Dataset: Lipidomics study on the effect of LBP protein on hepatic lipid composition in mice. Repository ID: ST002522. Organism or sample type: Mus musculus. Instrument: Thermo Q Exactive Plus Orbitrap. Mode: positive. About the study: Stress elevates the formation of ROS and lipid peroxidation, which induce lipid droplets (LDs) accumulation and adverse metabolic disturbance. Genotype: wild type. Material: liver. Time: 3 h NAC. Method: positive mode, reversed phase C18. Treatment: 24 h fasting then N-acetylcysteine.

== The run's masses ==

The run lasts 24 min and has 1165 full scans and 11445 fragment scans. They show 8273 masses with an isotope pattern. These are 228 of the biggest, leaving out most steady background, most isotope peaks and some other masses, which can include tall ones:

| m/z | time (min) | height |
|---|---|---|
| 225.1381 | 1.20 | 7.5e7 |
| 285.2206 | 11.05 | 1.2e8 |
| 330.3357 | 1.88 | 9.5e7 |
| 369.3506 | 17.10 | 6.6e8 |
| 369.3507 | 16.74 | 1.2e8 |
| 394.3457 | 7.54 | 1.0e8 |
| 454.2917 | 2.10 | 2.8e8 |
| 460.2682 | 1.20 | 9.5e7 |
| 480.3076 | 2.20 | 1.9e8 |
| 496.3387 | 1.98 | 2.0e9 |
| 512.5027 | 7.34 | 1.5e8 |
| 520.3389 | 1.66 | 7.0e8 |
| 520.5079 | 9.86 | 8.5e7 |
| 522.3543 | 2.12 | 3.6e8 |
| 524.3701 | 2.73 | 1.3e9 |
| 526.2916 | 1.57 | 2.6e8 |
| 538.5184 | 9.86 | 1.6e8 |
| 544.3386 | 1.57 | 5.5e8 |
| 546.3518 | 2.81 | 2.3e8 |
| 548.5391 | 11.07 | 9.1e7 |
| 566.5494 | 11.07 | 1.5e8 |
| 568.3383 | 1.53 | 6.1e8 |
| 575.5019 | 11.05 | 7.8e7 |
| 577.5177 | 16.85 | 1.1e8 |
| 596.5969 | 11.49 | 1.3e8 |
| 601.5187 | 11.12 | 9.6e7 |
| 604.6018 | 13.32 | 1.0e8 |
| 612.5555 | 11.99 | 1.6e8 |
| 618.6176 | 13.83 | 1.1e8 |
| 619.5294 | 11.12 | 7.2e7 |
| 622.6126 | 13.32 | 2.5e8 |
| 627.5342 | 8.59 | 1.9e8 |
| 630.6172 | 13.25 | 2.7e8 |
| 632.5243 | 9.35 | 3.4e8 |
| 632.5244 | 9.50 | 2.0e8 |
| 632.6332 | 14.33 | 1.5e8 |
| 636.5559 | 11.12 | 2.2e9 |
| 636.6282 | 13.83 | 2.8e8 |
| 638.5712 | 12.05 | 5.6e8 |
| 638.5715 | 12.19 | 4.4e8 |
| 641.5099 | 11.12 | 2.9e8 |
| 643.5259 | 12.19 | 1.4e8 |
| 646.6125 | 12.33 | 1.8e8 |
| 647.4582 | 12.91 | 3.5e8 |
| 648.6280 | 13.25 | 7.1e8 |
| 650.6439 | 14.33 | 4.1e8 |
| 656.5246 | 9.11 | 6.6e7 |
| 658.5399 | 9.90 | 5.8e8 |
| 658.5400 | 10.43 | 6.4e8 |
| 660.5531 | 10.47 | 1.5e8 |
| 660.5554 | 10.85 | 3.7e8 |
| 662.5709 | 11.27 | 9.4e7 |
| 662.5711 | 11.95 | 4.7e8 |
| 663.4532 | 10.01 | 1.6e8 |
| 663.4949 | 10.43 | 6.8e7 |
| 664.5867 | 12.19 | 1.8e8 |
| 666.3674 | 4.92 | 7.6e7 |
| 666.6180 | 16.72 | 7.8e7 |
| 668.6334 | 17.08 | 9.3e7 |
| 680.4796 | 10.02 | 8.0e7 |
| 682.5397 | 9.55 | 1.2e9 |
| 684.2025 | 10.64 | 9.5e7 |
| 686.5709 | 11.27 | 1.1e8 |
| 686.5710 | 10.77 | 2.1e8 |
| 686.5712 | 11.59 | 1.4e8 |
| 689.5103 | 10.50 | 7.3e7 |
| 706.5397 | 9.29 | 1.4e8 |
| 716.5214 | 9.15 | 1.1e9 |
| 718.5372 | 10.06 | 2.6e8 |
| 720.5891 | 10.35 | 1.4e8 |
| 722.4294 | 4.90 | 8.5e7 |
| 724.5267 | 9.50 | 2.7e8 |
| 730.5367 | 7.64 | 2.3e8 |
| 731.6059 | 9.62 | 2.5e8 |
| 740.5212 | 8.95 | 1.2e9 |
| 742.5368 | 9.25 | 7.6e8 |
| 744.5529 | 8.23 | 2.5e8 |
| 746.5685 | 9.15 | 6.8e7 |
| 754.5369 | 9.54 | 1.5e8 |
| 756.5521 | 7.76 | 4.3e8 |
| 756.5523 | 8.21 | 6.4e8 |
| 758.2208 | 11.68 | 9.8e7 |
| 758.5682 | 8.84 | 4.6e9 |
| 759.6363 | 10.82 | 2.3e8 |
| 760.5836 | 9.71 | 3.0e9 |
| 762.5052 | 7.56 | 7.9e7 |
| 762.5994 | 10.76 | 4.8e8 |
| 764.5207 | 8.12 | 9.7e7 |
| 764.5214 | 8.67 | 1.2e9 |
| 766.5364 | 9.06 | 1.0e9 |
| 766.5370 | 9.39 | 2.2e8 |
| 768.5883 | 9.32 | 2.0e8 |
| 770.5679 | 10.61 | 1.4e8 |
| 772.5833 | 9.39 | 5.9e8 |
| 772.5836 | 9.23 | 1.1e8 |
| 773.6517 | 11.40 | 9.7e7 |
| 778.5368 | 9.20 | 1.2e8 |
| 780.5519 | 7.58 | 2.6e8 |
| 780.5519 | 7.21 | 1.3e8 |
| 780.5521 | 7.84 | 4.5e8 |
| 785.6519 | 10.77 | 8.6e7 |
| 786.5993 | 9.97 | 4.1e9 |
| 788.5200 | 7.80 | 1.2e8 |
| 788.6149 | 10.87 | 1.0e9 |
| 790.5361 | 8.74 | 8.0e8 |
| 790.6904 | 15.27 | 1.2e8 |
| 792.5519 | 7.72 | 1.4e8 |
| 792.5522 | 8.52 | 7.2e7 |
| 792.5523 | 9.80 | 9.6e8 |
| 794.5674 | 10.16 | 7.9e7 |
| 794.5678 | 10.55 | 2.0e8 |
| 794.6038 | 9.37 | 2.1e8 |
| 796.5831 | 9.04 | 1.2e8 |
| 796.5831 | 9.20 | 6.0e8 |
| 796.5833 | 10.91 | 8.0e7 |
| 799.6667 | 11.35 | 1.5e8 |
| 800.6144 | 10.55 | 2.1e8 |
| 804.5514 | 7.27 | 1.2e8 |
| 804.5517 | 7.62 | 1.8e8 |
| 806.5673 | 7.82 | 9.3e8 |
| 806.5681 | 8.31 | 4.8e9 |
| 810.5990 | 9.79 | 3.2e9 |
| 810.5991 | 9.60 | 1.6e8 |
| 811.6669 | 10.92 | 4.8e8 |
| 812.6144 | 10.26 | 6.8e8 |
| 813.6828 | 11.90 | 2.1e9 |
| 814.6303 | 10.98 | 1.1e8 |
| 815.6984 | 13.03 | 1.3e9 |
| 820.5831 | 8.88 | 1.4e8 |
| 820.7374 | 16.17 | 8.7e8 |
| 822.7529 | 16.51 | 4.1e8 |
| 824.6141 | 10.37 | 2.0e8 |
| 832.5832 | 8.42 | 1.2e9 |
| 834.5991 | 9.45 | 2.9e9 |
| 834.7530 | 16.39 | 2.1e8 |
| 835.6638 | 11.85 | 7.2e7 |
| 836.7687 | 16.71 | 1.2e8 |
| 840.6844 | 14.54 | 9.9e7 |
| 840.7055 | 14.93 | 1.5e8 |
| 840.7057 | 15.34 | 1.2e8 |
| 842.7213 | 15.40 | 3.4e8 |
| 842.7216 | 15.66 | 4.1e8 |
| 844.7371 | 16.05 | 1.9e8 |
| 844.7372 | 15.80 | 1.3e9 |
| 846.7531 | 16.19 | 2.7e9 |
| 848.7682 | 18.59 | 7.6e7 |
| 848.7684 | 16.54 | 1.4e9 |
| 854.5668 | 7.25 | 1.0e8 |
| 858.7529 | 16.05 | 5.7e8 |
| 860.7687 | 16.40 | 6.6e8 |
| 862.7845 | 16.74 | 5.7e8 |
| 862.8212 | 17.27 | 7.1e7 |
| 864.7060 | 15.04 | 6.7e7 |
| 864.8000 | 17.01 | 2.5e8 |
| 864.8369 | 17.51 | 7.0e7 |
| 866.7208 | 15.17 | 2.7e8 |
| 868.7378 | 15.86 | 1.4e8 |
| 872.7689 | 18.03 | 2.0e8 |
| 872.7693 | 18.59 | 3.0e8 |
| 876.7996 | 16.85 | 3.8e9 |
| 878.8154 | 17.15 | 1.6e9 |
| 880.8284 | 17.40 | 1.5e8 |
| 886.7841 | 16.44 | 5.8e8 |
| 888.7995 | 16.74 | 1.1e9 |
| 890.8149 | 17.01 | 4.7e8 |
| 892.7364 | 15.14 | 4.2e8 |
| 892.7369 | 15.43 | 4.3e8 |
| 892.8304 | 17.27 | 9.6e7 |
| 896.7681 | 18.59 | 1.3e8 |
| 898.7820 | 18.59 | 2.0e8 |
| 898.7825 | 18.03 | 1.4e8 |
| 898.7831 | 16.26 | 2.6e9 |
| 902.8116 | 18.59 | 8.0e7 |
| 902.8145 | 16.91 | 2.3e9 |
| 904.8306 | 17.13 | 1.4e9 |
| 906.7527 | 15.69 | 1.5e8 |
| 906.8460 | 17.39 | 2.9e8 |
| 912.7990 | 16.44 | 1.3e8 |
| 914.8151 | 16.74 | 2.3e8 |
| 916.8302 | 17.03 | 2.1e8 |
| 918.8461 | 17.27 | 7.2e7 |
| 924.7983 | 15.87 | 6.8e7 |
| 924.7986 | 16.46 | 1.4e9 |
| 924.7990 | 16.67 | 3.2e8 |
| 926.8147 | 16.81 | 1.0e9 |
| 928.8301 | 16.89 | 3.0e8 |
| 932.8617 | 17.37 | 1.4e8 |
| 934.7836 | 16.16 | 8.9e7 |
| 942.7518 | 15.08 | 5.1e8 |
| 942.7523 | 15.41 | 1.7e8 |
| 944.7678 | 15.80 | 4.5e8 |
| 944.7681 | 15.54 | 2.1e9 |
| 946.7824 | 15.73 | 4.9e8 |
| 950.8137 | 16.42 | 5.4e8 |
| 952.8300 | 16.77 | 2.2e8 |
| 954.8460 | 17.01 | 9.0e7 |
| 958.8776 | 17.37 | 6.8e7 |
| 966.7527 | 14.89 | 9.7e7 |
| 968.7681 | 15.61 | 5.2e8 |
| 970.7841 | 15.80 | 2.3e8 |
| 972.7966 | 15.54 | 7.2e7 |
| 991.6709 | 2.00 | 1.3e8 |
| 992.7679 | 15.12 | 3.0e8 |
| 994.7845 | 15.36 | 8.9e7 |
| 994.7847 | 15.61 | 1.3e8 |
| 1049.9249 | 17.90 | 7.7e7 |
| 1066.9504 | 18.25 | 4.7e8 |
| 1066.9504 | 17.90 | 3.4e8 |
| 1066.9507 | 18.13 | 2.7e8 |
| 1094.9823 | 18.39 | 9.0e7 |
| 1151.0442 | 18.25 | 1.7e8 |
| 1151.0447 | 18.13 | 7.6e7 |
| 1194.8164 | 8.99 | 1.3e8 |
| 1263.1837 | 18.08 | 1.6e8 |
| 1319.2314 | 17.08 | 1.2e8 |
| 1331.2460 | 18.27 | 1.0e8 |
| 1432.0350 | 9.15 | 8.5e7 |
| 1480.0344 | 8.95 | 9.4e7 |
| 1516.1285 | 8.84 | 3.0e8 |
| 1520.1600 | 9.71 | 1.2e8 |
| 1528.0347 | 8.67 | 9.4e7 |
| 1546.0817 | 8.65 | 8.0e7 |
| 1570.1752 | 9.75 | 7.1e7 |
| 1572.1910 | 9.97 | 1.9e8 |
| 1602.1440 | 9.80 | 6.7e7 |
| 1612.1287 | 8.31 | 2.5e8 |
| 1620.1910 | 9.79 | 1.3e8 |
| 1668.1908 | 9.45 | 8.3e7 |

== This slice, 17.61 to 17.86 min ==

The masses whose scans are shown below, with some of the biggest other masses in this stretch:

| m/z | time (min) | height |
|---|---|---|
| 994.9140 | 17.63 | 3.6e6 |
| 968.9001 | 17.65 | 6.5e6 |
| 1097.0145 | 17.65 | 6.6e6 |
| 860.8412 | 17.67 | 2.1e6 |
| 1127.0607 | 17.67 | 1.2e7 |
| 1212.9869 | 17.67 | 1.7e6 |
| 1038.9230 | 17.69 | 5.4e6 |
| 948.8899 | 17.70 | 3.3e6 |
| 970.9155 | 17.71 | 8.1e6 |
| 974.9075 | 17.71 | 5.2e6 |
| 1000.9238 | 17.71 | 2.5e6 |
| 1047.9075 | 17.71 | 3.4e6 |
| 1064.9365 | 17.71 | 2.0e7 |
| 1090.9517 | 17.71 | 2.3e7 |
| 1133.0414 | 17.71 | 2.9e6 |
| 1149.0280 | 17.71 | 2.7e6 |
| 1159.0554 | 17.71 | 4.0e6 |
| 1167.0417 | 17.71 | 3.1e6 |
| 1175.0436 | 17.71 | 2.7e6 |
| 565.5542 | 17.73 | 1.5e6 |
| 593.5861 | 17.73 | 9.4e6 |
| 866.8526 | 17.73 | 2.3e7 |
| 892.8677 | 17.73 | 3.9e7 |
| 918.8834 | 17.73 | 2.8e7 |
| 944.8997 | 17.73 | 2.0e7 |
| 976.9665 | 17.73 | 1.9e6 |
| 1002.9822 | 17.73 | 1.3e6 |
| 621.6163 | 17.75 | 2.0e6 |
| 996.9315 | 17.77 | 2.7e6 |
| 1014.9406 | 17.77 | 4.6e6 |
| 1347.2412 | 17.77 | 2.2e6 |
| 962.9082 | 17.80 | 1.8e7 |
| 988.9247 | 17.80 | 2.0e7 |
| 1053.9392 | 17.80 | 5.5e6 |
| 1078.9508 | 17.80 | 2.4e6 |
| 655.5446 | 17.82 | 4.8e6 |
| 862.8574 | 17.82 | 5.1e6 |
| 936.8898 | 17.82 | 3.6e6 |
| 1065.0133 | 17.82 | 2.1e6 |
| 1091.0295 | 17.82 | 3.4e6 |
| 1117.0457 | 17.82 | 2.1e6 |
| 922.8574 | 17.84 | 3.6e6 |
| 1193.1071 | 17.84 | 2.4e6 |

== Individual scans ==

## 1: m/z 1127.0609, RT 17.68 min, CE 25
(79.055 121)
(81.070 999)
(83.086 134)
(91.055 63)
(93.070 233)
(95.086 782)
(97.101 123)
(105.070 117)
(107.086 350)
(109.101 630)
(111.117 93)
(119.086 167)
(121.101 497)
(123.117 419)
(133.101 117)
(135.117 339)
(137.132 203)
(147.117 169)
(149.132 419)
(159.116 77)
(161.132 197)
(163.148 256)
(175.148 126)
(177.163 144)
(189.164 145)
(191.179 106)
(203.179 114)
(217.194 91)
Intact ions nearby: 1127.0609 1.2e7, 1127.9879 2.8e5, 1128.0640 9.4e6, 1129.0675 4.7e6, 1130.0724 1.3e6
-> Ion formula probably C80H136NO+.
Ranked candidates for C80H132O [M+NH4]+: Dolichol-16, CC(C)=CCCC(C)=CCCC(C)=CCCC(C)=CCCC(C)=CCCC(C)=CCCC(C)=CCCC(C)=CCCC(C)=CCCC(C)=CCCC(C)=CCCC(C)=CCCC(C)=CCCC(C)=CCCC(C)=CCCC(C)CCO: 29%; other: 71%
Peak formulas, by exact mass: 79.055: C6H7+; 81.070: C6H9+; 83.086: C6H11+; 91.055: C7H7+; 93.070: C7H9+; 95.086: C7H11+; 97.101: C7H13+; 105.070: C8H9+; 107.086: C8H11+; 109.101: C8H13+; 111.117: C8H15+; 119.086: C9H11+; 121.101: C9H13+; 123.117: C9H15+; 133.101: C10H13+; 135.117: C10H15+; 137.132: C10H17+; 147.117: C11H15+; 149.132: C11H17+; 159.116: C12H15+; 161.132: C12H17+; 163.148: C12H19+; 175.148: C13H19+; 177.163: C13H21+; 189.164: C14H21+; 191.179: C14H23+; 203.179: C15H23+

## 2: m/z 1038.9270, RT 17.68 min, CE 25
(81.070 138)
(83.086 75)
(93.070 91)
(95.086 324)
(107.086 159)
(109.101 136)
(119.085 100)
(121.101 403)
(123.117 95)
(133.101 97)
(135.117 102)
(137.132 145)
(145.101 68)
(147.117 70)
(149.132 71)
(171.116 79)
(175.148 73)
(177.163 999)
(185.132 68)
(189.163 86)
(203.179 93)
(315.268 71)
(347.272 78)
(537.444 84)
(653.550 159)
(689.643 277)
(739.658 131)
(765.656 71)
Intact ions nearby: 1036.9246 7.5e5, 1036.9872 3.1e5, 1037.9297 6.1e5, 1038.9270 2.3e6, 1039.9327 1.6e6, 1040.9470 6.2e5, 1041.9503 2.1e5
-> Ion formula probably C67H122NO6+.

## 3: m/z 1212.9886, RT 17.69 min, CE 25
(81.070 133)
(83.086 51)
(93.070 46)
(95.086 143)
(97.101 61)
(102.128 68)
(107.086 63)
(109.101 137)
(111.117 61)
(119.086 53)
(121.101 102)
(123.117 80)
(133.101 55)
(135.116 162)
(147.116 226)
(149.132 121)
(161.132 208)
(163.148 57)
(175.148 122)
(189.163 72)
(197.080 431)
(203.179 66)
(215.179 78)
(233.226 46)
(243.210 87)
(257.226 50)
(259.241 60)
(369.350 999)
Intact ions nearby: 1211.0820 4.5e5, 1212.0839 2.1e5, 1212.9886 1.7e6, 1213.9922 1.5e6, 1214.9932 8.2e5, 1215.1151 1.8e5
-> Low-mass fragments fit 163.148 C12H19+, 161.132 C12H17+, 149.132 C11H17+, 147.116 C11H15+, 135.116 C10H15+, 133.101 C10H13+, 123.117 C9H15+, 121.101 C9H13+, 119.086 C9H11+, 111.117 C8H15+, 109.101 C8H13+, 107.086 C8H11+, 102.128 C6H16N+, 97.101 C7H13+, 95.086 C7H11+, 83.086 C6H11+, 81.070 C6H9+.

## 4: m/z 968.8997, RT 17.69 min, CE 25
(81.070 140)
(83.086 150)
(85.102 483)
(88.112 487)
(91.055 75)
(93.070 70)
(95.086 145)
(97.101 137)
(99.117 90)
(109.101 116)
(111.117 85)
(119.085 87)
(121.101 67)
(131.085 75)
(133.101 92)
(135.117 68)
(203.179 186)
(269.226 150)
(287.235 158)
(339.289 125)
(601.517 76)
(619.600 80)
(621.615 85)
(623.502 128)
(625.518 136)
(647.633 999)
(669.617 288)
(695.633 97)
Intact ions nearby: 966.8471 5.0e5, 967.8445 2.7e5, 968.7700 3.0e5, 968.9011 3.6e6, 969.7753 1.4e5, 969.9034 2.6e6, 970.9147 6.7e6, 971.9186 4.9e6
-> Ion formula probably C63H118NO5+. A better scan would help confirm this.
Peak formulas, by exact mass: 81.070: C6H9+; 83.086: C6H11+; 85.102: C6H13+; 91.055: C7H7+; 93.070: C7H9+; 95.086: C7H11+; 97.101: C7H13+; 99.117: C7H15+; 109.101: C8H13+; 111.117: C8H15+; 119.085: C9H11+; 121.101: C9H13+; 131.085: C10H11+; 133.101: C10H13+; 135.117: C10H15+; 203.179: C15H23+; 269.226: C20H29+; 339.289: C21H39O3+; 647.633: C43H83O3+; 669.617: C45H81O3+; 695.633: C47H83O3+

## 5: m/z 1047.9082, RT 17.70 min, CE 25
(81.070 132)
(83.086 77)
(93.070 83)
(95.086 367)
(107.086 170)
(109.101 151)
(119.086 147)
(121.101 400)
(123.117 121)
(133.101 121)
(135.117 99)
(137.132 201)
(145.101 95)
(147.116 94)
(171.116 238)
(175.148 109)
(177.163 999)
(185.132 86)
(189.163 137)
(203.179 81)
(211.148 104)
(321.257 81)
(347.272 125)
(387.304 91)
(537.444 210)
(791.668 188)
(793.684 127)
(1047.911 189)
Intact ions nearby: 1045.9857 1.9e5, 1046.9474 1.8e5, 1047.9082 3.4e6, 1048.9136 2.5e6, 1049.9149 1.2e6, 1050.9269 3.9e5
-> Low-mass fragments fit 171.116 C13H15+, 147.116 C11H15+, 145.101 C11H13+, 137.132 C10H17+, 135.117 C10H15+, 133.101 C10H13+, 123.117 C9H15+, 121.101 C9H13+, 119.086 C9H11+, 109.101 C8H13+, 107.086 C8H11+, 95.086 C7H11+, 93.070 C7H9+, 83.086 C6H11+, 81.070 C6H9+.

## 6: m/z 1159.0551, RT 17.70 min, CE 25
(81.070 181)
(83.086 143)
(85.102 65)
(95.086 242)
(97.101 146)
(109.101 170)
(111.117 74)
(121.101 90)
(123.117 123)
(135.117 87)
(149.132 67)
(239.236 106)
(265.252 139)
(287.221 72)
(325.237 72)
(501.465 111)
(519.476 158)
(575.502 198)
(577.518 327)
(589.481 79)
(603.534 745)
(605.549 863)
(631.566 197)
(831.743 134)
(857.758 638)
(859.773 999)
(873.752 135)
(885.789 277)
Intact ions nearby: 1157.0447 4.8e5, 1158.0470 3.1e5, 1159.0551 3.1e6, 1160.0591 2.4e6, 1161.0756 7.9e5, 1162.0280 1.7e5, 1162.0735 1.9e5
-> Ion C73H140NO8+, likely [M+NH4]+ of C73H136O8; structure open. Class: Glycerolipids.
Ranked candidates for C73H136O8 [M+NH4]+: CCCCCCCCC=CCCCCCCCC(=O)OCC(COC(=O)CCCCCCCCCCCCCCC)OC(=O)CCCCCCCCCCC(CCCCCC)OC(=O)CCCCCCCC=CCCCCCCCC: 6%; CCCCCCCCC=CCCCCCCCC(=O)OCC(COC(=O)CCCCCCCCCCCCCCC)OC(=O)CCCCCCCC(CCCCCCCCC)OC(=O)CCCCCCCC=CCCCCCCCC: 6%; CCCCCC=CCC=CCCCCCCCC(=O)OCC(COC(=O)CCCCCCCCCCCCCCCCC)OC(=O)CCCCCCCC(CCCCCCCCC)OC(=O)CCCCCCCCCCCCCCC: 6%; CCCCCC=CCC=CCCCCCCCC(=O)OCC(COC(=O)CCCCCCCCCCCCCCCCC)OC(=O)CCCCCC(CCCCCCCCCCC)OC(=O)CCCCCCCCCCCCCCC: 4%; other: 78%
Peak formulas, by exact mass: 81.070: C6H9+; 83.086: C6H11+; 85.102: C6H13+; 95.086: C7H11+; 97.101: C7H13+; 109.101: C8H13+; 111.117: C8H15+; 121.101: C9H13+; 123.117: C9H15+; 135.117: C10H15+; 149.132: C11H17+; 239.236: C16H31O+; 265.252: C18H33O+; 325.237: C19H33O4+; 831.743: C53H99O6+; 857.758: C55H101O6+; 859.773: C55H103O6+; 873.752: C55H101O7+; 885.789: C57H105O6+

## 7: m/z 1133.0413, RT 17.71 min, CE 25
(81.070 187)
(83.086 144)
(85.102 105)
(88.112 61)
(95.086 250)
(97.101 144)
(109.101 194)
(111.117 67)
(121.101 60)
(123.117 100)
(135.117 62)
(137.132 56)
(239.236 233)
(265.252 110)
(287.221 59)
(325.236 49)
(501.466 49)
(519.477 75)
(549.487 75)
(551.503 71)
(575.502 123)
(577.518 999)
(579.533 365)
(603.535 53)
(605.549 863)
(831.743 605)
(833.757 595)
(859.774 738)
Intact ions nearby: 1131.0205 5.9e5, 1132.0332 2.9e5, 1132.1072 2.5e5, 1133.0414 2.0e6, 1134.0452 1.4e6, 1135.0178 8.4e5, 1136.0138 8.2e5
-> Ion formula probably C71H138NO8+.
Ranked candidates for C71H134O8 [M+NH4]+: CCCCCCCCC=CCCCCCCCC(=O)OCC(COC(=O)CCCCCCCCCCCCCCC)OC(=O)CCCCCCCCCCC(CCCCCC)OC(=O)CCCCCCCCCCCCCCC: 15%; CCCCCCCCC=CCCCCCCCC(=O)OCC(COC(=O)CCCCCCCCCCCCCCCCC)OC(=O)CCCCCCCCC(CCCCCC)OC(=O)CCCCCCCCCCCCCCC: 7%; CCCCCCCCC=CCCCCCCCC(=O)OCC(COC(=O)CCCCCCCCCCCCCCC)OC(=O)CCCCCCCC(CCCCCCCCC)OC(=O)CCCCCCCCCCCCCCC: 4%; other: 74%
Peak formulas, by exact mass: 81.070: C6H9+; 83.086: C6H11+; 85.102: C6H13+; 95.086: C7H11+; 97.101: C7H13+; 109.101: C8H13+; 111.117: C8H15+; 121.101: C9H13+; 123.117: C9H15+; 135.117: C10H15+; 137.132: C10H17+; 239.236: C16H31O+; 265.252: C18H33O+; 501.466: C34H61O2+; 519.477: C34H63O3+; 831.743: C53H99O6+; 833.757: C53H101O6+; 859.774: C55H103O6+

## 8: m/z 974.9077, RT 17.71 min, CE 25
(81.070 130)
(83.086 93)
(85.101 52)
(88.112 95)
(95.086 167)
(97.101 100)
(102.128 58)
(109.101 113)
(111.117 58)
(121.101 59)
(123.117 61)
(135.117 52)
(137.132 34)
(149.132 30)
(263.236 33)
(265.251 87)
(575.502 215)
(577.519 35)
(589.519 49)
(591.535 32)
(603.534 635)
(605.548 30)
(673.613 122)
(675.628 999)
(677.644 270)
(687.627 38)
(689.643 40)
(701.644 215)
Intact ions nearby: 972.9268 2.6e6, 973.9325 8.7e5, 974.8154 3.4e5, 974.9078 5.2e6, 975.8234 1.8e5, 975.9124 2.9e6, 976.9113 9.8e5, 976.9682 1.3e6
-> Level 3: TG 59:2 | C62H116O6 | [M+NH4]+.
Peak formulas, by exact mass: 81.070: C6H9+; 83.086: C6H11+; 85.101: C6H13+; 88.112: C5H14N+; 95.086: C7H11+; 97.101: C7H13+; 102.128: C6H16N+; 109.101: C8H13+; 111.117: C8H15+; 121.101: C9H13+; 123.117: C9H15+; 135.117: C10H15+; 575.502: C37H67O4+; 589.519: C38H69O4+; 603.534: C39H71O4+; 673.613: C44H81O4+; 675.628: C44H83O4+; 677.644: C44H85O4+; 701.644: C46H85O4+

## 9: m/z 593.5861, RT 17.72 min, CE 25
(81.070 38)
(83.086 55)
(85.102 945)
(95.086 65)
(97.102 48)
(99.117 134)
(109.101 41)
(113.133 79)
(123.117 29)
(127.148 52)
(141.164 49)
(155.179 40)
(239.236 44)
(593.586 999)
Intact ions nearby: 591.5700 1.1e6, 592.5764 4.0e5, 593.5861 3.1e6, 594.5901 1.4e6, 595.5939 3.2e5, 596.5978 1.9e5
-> Tentative formulas, best first: C39H77O3+, score 0.90. If right, neutral C39H76O3, [M+H]+. Under C39H77O3+: fragment formulas: 155.179 C11H23+, 141.164 C10H21+, 127.148 C9H19+, 113.133 C8H17+, 109.101 C8H13+, 99.117 C7H15+, 97.102 C7H13+, 95.086 C7H11+, 85.102 C6H13+, 83.086 C6H11+, 81.070 C6H9+.

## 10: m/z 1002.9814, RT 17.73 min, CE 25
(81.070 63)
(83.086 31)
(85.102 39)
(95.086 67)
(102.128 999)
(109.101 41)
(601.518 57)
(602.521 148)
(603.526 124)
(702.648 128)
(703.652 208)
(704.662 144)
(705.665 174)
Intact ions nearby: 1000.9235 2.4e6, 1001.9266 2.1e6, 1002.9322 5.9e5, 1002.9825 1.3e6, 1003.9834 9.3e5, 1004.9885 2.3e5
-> Low-mass fragments fit 102.128 C6H16N+, 95.086 C7H11+, 81.070 C6H9+.

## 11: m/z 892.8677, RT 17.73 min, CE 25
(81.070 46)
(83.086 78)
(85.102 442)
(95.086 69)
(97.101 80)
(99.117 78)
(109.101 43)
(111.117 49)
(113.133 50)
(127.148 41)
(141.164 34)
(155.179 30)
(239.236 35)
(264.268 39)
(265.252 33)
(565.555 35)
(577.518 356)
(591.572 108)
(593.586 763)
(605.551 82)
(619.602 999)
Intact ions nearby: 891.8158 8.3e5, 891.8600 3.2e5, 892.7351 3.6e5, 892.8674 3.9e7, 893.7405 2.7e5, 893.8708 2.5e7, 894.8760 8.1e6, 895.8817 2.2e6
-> Tentative: TG O-54:1 (C57H110O5, [M+NH4]+).
Peak formulas, by exact mass: 83.086: C6H11+; 85.102: C6H13+; 95.086: C7H11+; 97.101: C7H13+; 99.117: C7H15+; 109.101: C8H13+; 111.117: C8H15+; 113.133: C8H17+; 127.148: C9H19+; 155.179: C11H23+; 593.586: C39H77O3+; 619.602: C41H79O3+

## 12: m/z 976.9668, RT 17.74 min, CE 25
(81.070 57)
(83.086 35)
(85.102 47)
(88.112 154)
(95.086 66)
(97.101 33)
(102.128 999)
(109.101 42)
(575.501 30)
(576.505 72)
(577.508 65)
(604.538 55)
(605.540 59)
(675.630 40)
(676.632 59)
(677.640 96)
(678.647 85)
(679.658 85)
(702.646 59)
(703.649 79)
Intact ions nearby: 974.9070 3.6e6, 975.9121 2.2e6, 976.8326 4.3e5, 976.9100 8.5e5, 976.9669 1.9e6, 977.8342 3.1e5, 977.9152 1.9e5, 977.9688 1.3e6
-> Low-mass fragments fit 102.128 C6H16N+, 95.086 C7H11+, 88.112 C5H14N+, 81.070 C6H9+.

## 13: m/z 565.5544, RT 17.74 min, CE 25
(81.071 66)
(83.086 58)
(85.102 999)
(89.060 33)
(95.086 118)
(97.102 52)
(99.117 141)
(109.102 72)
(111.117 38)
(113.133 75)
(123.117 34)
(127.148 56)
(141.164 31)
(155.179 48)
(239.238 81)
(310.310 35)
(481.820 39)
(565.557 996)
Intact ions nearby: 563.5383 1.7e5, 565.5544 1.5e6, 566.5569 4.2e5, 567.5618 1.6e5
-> Tentative formulas, best first: C37H73O3+, score 0.88. If right, neutral C37H72O3, [M+H]+. Under C37H73O3+: assigned product ions: 239.238 C16H31O+, 155.179 C11H23+, 127.148 C9H19+, 113.133 C8H17+, 109.102 C8H13+, 99.117 C7H15+, 97.102 C7H13+, 95.086 C7H11+, 85.102 C6H13+, 83.086 C6H11+, 81.071 C6H9+.

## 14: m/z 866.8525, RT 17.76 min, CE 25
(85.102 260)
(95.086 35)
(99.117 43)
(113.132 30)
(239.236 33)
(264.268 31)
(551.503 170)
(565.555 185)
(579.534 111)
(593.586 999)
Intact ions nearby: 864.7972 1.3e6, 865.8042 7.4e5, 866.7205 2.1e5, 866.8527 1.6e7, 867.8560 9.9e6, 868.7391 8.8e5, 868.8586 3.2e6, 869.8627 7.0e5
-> Ion formula probably C55H112NO5+.
Peak formulas, by exact mass: 85.102: C6H13+; 99.117: C7H15+; 565.555: C37H73O3+; 593.586: C39H77O3+

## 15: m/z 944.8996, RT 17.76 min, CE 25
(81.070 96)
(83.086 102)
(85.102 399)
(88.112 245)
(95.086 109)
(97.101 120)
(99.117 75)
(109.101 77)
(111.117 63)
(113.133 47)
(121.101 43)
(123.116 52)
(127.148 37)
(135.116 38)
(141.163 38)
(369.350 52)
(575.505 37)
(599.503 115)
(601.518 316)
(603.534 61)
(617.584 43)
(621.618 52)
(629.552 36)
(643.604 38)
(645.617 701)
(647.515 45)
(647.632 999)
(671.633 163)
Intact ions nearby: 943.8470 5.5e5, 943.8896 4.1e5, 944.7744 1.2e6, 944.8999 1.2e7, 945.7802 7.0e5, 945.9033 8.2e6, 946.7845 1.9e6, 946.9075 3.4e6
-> Ion formula probably C61H118NO5+.
Peak formulas, by exact mass: 81.070: C6H9+; 83.086: C6H11+; 85.102: C6H13+; 95.086: C7H11+; 97.101: C7H13+; 99.117: C7H15+; 109.101: C8H13+; 111.117: C8H15+; 113.133: C8H17+; 121.101: C9H13+; 123.116: C9H15+; 603.534: C39H71O4+; 621.618: C41H81O3+; 645.617: C43H81O3+; 647.632: C43H83O3+; 671.633: C45H83O3+

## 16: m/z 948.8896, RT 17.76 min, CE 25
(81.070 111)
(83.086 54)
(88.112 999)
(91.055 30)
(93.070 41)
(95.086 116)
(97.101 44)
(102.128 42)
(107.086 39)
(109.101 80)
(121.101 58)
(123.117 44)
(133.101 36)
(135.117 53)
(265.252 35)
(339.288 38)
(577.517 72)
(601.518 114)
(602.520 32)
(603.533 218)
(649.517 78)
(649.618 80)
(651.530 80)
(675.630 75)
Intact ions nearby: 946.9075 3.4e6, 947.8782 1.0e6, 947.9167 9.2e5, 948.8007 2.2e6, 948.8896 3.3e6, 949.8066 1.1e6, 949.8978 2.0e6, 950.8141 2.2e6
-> Ion formula probably C60H118NO6+. Class: Glycerolipids. A better scan would help confirm this.
Peak formulas, by exact mass: 81.070: C6H9+; 83.086: C6H11+; 93.070: C7H9+; 95.086: C7H11+; 97.101: C7H13+; 109.101: C8H13+; 121.101: C9H13+; 123.117: C9H15+; 135.117: C10H15+; 675.630: C44H83O4+

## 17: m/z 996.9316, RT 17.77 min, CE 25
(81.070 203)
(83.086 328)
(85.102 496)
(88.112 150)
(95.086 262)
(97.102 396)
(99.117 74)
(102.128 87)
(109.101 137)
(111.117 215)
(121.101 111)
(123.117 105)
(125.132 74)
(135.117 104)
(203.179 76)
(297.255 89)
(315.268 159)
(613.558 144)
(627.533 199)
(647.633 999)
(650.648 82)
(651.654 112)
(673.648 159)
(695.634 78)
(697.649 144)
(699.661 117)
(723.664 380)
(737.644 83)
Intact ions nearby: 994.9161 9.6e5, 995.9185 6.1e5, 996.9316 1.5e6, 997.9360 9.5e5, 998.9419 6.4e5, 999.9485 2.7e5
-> Ion formula probably C65H122NO5+. This ion alone may not settle the call.
Peak formulas, by exact mass: 81.070: C6H9+; 83.086: C6H11+; 85.102: C6H13+; 88.112: C5H14N+; 95.086: C7H11+; 97.102: C7H13+; 99.117: C7H15+; 102.128: C6H16N+; 109.101: C8H13+; 111.117: C8H15+; 121.101: C9H13+; 123.117: C9H15+; 125.132: C9H17+; 135.117: C10H15+; 315.268: C22H35O+; 613.558: C41H73O3+; 627.533: C41H71O4+; 647.633: C43H83O3+; 650.648: C42H84NO3+; 695.634: C47H83O3+; 697.649: C47H85O3+; 723.664: C49H87O3+

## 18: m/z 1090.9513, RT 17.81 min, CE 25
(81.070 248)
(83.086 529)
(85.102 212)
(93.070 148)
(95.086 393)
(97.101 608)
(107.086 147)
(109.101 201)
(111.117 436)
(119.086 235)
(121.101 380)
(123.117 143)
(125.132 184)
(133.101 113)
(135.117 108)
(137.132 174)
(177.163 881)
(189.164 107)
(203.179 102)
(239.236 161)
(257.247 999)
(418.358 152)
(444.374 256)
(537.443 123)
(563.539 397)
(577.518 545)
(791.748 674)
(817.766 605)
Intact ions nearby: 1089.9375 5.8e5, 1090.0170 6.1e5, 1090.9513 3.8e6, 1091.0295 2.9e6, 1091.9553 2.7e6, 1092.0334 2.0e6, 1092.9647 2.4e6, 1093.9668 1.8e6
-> Low-mass fragments fit 137.132 C10H17+, 135.117 C10H15+, 133.101 C10H13+, 125.132 C9H17+, 123.117 C9H15+, 121.101 C9H13+, 119.086 C9H11+, 111.117 C8H15+, 109.101 C8H13+, 107.086 C8H11+, 97.101 C7H13+, 95.086 C7H11+, 93.070 C7H9+, 85.102 C6H13+, 83.086 C6H11+, 81.070 C6H9+.

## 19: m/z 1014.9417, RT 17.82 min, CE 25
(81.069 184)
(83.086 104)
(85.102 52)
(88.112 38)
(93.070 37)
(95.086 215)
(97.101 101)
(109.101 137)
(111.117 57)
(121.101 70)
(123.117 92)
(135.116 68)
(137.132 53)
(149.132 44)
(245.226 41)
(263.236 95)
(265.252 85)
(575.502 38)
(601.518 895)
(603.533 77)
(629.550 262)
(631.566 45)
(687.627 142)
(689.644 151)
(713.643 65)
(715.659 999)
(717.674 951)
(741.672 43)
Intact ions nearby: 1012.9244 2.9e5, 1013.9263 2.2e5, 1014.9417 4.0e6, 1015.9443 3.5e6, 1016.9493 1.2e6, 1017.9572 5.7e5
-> Lipid: TG 62:3 (C65H120O6, [M+NH4]+).
Peak formulas, by exact mass: 81.069: C6H9+; 83.086: C6H11+; 85.102: C6H13+; 95.086: C7H11+; 97.101: C7H13+; 109.101: C8H13+; 111.117: C8H15+; 121.101: C9H13+; 123.117: C9H15+; 135.116: C10H15+; 137.132: C10H17+; 149.132: C11H17+; 263.236: C18H31O+; 601.518: C39H69O4+; 603.533: C39H71O4+; 629.550: C41H73O4+; 631.566: C41H75O4+; 687.627: C45H83O4+; 689.644: C45H85O4+; 713.643: C47H85O4+; 715.659: C47H87O4+; 717.674: C47H89O4+

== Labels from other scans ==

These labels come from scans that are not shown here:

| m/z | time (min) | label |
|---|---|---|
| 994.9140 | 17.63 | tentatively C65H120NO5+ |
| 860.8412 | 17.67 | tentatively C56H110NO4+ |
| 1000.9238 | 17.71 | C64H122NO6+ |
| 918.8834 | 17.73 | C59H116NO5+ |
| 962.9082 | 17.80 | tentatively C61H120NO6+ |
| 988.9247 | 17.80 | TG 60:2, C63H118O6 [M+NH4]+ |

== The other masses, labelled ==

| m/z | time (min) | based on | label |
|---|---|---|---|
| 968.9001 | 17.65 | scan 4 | tentatively C63H118NO5+ |
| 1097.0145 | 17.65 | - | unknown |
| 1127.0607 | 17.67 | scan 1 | tentatively C80H136NO+ |
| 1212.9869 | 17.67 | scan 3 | unknown |
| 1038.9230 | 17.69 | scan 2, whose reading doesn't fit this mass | unknown |
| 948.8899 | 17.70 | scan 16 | tentatively C60H118NO6+ |
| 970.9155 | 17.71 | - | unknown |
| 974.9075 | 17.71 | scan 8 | TG 59:2, C62H116O6 [M+NH4]+ |
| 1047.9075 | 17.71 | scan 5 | unknown |
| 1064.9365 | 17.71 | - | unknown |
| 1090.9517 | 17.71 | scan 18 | unknown |
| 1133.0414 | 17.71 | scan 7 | tentatively C71H138NO8+ |
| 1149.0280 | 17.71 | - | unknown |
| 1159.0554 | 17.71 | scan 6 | probably C73H136O8 [M+NH4]+ |
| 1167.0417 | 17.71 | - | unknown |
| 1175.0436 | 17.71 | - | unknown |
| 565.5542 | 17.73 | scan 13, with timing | probably an in-source fragment of the molecule that gives 866.8526 (tentatively C55H112NO5+) |
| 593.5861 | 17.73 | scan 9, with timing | probably an in-source fragment of the molecule that gives 892.8677 (tentatively TG O-54:1 or an isomer) |
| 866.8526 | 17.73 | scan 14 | tentatively C55H112NO5+ |
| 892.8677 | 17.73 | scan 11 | tentatively TG O-54:1 or an isomer, C57H110O5 [M+NH4]+ |
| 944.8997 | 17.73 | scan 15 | tentatively C61H118NO5+ |
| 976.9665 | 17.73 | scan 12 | unknown |
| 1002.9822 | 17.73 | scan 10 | unknown |
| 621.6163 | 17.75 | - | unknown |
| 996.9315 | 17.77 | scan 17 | tentatively C65H122NO5+ |
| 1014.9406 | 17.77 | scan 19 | TG 62:3, C65H120O6 [M+NH4]+ |
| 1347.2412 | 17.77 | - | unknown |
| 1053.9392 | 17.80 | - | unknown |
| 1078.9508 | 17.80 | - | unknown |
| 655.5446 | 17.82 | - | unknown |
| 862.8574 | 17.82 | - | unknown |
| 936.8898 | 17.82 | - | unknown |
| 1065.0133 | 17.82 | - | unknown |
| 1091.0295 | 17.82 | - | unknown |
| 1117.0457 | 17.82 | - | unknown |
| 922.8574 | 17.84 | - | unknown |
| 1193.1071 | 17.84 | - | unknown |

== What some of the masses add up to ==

- At 17.73 min, 2 masses probably come from one molecule, tentatively TG O-54:1 or an isomer (C57H110O5): 892.8677 [M+NH4]+ and 593.5861 fragment.